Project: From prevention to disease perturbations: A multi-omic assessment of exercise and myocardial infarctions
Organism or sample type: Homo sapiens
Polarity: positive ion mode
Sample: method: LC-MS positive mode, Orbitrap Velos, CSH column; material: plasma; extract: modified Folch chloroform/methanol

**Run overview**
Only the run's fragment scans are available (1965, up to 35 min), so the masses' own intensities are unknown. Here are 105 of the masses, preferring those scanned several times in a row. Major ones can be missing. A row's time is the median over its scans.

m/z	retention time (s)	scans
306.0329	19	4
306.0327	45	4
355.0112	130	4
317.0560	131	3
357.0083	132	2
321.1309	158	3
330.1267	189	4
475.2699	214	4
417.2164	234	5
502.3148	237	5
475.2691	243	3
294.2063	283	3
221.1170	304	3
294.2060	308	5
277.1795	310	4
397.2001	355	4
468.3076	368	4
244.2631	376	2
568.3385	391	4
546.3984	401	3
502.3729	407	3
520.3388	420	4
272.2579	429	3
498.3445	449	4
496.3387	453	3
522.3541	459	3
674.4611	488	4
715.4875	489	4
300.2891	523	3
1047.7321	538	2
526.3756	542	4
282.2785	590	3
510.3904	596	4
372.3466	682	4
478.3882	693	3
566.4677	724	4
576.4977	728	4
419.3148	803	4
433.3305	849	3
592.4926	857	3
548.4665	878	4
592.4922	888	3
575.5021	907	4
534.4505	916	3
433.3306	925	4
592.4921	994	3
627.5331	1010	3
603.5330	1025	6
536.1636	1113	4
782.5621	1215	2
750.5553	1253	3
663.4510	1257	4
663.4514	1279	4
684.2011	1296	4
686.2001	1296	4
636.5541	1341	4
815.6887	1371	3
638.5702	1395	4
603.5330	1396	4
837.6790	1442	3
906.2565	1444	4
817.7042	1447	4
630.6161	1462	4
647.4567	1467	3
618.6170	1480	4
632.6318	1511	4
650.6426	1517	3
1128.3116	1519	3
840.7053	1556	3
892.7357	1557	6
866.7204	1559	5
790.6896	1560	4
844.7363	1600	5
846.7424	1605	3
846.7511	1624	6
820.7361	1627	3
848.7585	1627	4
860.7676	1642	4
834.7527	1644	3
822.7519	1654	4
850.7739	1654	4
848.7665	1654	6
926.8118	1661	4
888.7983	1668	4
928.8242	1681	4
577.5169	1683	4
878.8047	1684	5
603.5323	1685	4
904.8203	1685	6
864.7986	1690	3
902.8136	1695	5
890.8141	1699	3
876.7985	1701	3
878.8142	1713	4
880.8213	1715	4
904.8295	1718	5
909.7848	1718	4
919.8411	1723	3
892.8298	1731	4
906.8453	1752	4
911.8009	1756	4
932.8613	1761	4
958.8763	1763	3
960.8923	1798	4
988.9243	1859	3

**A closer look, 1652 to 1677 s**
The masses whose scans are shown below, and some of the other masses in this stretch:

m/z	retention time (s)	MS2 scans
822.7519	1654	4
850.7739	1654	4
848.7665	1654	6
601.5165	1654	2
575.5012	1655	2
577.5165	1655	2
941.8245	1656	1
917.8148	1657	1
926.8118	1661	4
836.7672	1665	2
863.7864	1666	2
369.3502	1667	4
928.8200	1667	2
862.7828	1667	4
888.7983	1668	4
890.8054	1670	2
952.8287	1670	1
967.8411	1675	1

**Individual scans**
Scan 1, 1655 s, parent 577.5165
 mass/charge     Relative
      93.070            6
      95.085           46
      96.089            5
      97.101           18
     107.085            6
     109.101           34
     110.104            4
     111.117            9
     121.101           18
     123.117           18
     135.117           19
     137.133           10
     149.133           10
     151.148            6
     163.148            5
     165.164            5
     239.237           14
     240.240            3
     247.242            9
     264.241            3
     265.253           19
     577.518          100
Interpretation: The ion is C37H69O4+. Class: Glycerolipids.
Peak assignments:
577.518 precursor
265.253 C18H33O+
247.242 C18H31+
239.237 C16H31O+
165.164 C12H21+
163.148 C12H19+
151.148 C11H19+
149.133 C11H17+
137.133 C10H17+
135.117 C10H15+
123.117 C9H15+
121.101 C9H13+
111.117 C8H15+
109.101 C8H13+
107.085 C8H11+
97.101 C7H13+
95.085 C7H11+
93.070 C7H9+

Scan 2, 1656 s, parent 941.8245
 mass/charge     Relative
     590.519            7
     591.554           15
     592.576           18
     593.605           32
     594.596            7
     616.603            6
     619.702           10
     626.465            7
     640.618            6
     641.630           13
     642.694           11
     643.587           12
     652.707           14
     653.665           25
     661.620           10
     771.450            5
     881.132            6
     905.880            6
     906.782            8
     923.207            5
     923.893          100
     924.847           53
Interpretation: Ion formula probably C59H109N2O6+. This ion alone may not settle the call.

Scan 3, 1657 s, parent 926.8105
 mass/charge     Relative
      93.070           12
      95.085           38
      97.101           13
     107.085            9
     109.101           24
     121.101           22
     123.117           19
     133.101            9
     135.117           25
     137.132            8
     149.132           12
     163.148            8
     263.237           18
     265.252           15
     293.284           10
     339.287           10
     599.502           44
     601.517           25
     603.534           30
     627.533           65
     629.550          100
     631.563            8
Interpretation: Lipid: TG 56:5 (C59H104O6, [M+NH4]+).
Peak assignments:
631.563 C41H75O4+
629.550 C41H73O4+
627.533 C41H71O4+
603.534 C39H71O4+
601.517 C39H69O4+
599.502 C39H67O4+
293.284 C20H37O+
265.252 C18H33O+
263.237 C18H31O+
163.148 C12H19+
149.132 C11H17+
137.132 C10H17+
135.117 C10H15+
133.101 C10H13+
123.117 C9H15+
121.101 C9H13+
109.101 C8H13+
107.085 C8H11+
97.101 C7H13+
95.085 C7H11+
93.070 C7H9+

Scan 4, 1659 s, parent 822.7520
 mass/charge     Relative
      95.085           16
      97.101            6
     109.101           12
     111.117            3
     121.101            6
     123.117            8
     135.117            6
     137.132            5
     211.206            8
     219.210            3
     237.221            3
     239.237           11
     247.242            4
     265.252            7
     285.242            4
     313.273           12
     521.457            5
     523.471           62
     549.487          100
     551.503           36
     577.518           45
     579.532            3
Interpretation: [M+NH4]+ of TG 48:1, C51H96O6 (rule-based lipid annotation). Only the total of carbons and double bonds is known.
Peak assignments:
577.518 C37H69O4+
551.503 C35H67O4+
549.487 C35H65O4+
523.471 C33H63O4+
521.457 C33H61O4+
313.273 C19H37O3+
265.252 C18H33O+
239.237 C16H31O+
211.206 C14H27O+
137.132 C10H17+
135.117 C10H15+
123.117 C9H15+
121.101 C9H13+
109.101 C8H13+
97.101 C7H13+
95.085 C7H11+

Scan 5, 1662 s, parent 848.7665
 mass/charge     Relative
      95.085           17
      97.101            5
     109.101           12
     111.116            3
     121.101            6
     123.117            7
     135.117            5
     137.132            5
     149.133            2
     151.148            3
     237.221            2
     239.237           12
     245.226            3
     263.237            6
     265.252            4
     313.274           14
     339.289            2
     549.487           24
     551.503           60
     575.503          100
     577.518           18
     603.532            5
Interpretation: Level 3: TG 50:2 | C53H98O6 | [M+NH4]+. Sum composition; the individual chains are not resolved.
Peak assignments:
603.532 C39H71O4+
577.518 C37H69O4+
575.503 C37H67O4+
551.503 C35H67O4+
549.487 C35H65O4+
313.274 C19H37O3+
265.252 C18H33O+
263.237 C18H31O+
239.237 C16H31O+
137.132 C10H17+
135.117 C10H15+
123.117 C9H15+
121.101 C9H13+
109.101 C8H13+
97.101 C7H13+
95.085 C7H11+

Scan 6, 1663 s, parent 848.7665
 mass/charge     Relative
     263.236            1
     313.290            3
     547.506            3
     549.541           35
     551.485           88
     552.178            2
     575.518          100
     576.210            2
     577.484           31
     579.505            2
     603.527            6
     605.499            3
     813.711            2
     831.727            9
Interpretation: The ion is C53H102NO6+. This scan alone may not settle the call. Much of the strong signal is not assigned to this ion.

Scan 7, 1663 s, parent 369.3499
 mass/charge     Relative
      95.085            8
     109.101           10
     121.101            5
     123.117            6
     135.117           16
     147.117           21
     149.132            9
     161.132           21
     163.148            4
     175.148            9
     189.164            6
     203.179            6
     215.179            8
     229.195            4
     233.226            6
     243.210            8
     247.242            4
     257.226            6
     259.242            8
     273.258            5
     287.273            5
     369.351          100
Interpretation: The ion is C27H45+.
Peak assignments:
369.351 precursor
287.273 C21H35+
273.258 C20H33+
259.242 C19H31+
257.226 C19H29+
247.242 C18H31+
243.210 C18H27+
233.226 C17H29+
229.195 C17H25+
215.179 C16H23+
203.179 C15H23+
189.164 C14H21+
175.148 C13H19+
163.148 C12H19+
161.132 C12H17+
149.132 C11H17+
147.117 C11H15+
135.117 C10H15+
123.117 C9H15+
121.101 C9H13+
109.101 C8H13+
95.085 C7H11+

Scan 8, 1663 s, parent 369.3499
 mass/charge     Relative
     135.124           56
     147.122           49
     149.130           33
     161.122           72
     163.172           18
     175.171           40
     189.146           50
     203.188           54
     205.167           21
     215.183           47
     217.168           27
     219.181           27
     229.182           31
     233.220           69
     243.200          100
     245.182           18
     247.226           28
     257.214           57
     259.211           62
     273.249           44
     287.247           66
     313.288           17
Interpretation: The ion is C27H45+. This scan alone may not settle the call. Much of the strong signal is not assigned to this ion.

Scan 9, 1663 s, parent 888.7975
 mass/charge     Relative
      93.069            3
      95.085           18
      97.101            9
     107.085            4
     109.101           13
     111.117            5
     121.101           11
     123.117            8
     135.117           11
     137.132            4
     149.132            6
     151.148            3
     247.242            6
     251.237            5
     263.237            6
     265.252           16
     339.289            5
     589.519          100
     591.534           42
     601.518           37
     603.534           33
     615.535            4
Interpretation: Lipid: TG 53:3 (C56H102O6, [M+NH4]+).
Peak assignments:
603.534 C39H71O4+
601.518 C39H69O4+
591.534 C38H71O4+
589.519 C38H69O4+
339.289 C21H39O3+
265.252 C18H33O+
263.237 C18H31O+
251.237 C17H31O+
247.242 C18H31+
149.132 C11H17+
135.117 C10H15+
123.117 C9H15+
121.101 C9H13+
111.117 C8H15+
109.101 C8H13+
107.085 C8H11+
97.101 C7H13+
95.085 C7H11+

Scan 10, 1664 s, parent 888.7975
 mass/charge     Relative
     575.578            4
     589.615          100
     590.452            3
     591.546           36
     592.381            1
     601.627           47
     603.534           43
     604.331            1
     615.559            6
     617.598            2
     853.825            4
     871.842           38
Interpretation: Ion formula probably C56H106NO6+.
Peak assignments:
603.534 C39H71O4+
601.627 C42H81O+

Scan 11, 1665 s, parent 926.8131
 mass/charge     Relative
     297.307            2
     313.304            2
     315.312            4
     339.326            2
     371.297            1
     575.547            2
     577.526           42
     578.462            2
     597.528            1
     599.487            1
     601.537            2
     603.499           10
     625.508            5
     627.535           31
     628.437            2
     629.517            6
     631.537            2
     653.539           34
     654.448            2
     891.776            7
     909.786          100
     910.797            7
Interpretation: The ion is C59H108NO6+.
Peak assignments:
909.786 C59H105O6+
891.776 C59H103O5+
653.539 C42H71NO4+•
627.535 C41H71O4+
603.499 C38H67O5+

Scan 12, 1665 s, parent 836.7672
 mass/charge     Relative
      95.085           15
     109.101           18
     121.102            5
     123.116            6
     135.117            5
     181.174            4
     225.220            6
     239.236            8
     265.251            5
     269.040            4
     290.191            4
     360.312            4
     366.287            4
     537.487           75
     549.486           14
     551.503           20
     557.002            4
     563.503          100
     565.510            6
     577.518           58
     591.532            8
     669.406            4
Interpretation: [M+NH4]+ of TG 49:1, C52H98O6 (rule-based lipid annotation).
Peak assignments:
591.532 C38H71O4+
577.518 C37H69O4+
563.503 C36H67O4+
551.503 C35H67O4+
549.486 C35H65O4+
537.487 C34H65O4+
360.312 C20H42NO4+
239.236 C16H31O+
135.117 C10H15+
123.116 C9H15+
121.102 C9H13+
109.101 C8H13+
95.085 C7H11+

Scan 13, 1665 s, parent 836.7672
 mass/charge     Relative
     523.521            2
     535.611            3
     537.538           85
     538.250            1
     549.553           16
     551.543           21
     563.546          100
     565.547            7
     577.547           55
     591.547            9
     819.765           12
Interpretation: Ion formula probably C52H102NO6+. This scan alone may not settle the call.

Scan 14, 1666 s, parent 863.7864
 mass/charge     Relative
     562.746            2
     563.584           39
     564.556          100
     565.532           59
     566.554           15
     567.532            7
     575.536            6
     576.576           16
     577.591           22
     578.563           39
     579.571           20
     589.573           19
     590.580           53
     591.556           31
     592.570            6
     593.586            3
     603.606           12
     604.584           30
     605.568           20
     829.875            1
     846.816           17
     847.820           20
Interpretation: Ion formula probably C54H104NO6+. What was isolated is the M+1 isotope of that ion.

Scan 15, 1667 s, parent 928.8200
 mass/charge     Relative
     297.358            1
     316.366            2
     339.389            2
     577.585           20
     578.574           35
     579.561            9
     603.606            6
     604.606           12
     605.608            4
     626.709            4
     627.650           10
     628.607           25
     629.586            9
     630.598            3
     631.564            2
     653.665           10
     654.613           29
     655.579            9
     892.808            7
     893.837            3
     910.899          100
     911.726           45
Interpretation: Ion formula probably C59H108NO6+. What was isolated is the M+2 isotope of that ion.

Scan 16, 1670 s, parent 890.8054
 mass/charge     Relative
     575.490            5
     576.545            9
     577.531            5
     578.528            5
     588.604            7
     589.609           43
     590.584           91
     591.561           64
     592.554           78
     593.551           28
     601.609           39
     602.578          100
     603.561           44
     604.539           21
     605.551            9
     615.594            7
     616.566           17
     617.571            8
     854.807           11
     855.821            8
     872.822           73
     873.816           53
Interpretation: The ion is C56H106NO6+. What was isolated is the M+2 isotope of that ion.

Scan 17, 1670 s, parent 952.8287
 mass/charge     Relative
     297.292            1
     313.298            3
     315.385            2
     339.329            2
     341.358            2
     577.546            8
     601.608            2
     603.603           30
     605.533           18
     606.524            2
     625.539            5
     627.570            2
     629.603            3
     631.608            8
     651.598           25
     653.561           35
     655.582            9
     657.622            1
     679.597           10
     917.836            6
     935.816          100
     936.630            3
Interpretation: The ion is C61H110NO6+.

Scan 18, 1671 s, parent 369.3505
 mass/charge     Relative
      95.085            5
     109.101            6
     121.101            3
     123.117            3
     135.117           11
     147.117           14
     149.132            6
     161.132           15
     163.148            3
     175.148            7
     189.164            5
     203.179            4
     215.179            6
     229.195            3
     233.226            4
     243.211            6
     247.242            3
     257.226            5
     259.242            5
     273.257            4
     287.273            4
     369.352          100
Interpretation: The ion is C27H45+.
Peak assignments:
369.352 precursor
287.273 C21H35+
273.257 C20H33+
259.242 C19H31+
257.226 C19H29+
247.242 C18H31+
243.211 C18H27+
233.226 C17H29+
229.195 C17H25+
215.179 C16H23+
203.179 C15H23+
189.164 C14H21+
175.148 C13H19+
163.148 C12H19+
161.132 C12H17+
149.132 C11H17+
147.117 C11H15+
135.117 C10H15+
123.117 C9H15+
121.101 C9H13+
109.101 C8H13+
95.085 C7H11+

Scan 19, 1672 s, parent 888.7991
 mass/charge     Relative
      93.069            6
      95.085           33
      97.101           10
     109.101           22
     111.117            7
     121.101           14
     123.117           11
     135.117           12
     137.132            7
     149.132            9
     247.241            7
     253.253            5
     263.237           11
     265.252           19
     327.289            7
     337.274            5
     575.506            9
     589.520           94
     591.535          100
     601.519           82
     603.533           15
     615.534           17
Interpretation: [M+NH4]+ of TG 53:3, C56H102O6 (rule-based lipid annotation).
Peak assignments:
615.534 C40H71O4+
603.533 C39H71O4+
601.519 C39H69O4+
591.535 C38H71O4+
589.520 C38H69O4+
337.274 C21H37O3+
327.289 C20H39O3+
265.252 C18H33O+
263.237 C18H31O+
253.253 C17H33O+
247.241 C18H31+
149.132 C11H17+
137.132 C10H17+
135.117 C10H15+
123.117 C9H15+
121.101 C9H13+
111.117 C8H15+
109.101 C8H13+
97.101 C7H13+
95.085 C7H11+

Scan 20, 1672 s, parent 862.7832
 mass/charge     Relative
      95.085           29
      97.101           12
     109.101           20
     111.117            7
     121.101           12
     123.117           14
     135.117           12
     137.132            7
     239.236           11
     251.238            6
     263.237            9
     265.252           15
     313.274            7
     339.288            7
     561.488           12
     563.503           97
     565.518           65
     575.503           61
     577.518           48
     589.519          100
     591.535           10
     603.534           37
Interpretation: Level 3: TG 51:2 | C54H100O6 | [M+NH4]+.
Peak assignments:
603.534 C39H71O4+
591.535 C38H71O4+
589.519 C38H69O4+
577.518 C37H69O4+
575.503 C37H67O4+
565.518 C36H69O4+
563.503 C36H67O4+
561.488 C36H65O4+
339.288 C21H39O3+
313.274 C19H37O3+
265.252 C18H33O+
263.237 C18H31O+
251.238 C17H31O+
239.236 C16H31O+
137.132 C10H17+
135.117 C10H15+
123.117 C9H15+
121.101 C9H13+
111.117 C8H15+
109.101 C8H13+
97.101 C7H13+
95.085 C7H11+

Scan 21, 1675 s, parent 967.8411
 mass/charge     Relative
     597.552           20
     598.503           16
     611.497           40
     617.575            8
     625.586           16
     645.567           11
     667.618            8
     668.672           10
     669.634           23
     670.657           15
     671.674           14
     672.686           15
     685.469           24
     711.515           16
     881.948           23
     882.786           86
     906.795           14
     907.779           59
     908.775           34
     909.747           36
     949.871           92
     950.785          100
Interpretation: The ion is C61H111N2O6+. This ion alone may not settle the call.

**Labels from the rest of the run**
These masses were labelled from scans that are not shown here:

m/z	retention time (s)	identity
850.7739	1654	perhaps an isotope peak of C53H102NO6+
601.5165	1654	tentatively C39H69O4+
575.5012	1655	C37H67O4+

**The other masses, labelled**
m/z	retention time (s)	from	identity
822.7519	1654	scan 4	TG 48:1, C51H96O6 [M+NH4]+
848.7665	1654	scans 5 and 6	TG 50:2, C53H98O6 [M+NH4]+
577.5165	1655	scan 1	C37H69O4+
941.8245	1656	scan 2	tentatively C59H109N2O6+
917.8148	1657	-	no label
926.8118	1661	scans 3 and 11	TG 56:5, C59H104O6 [M+NH4]+
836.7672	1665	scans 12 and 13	TG 49:1, C52H98O6 [M+NH4]+
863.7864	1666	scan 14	perhaps an isotope peak of C54H104NO6+
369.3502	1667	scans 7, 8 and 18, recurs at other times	C27H45+ (perhaps background, or a peak's tail)
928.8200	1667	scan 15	perhaps an isotope peak of C59H108NO6+
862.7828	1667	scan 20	TG 51:2, C54H100O6 [M+NH4]+
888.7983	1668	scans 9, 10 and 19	TG 53:3, C56H102O6 [M+NH4]+
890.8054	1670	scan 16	perhaps an isotope peak of C56H106NO6+
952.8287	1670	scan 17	probably C61H110NO6+
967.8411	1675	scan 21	probably C61H111N2O6+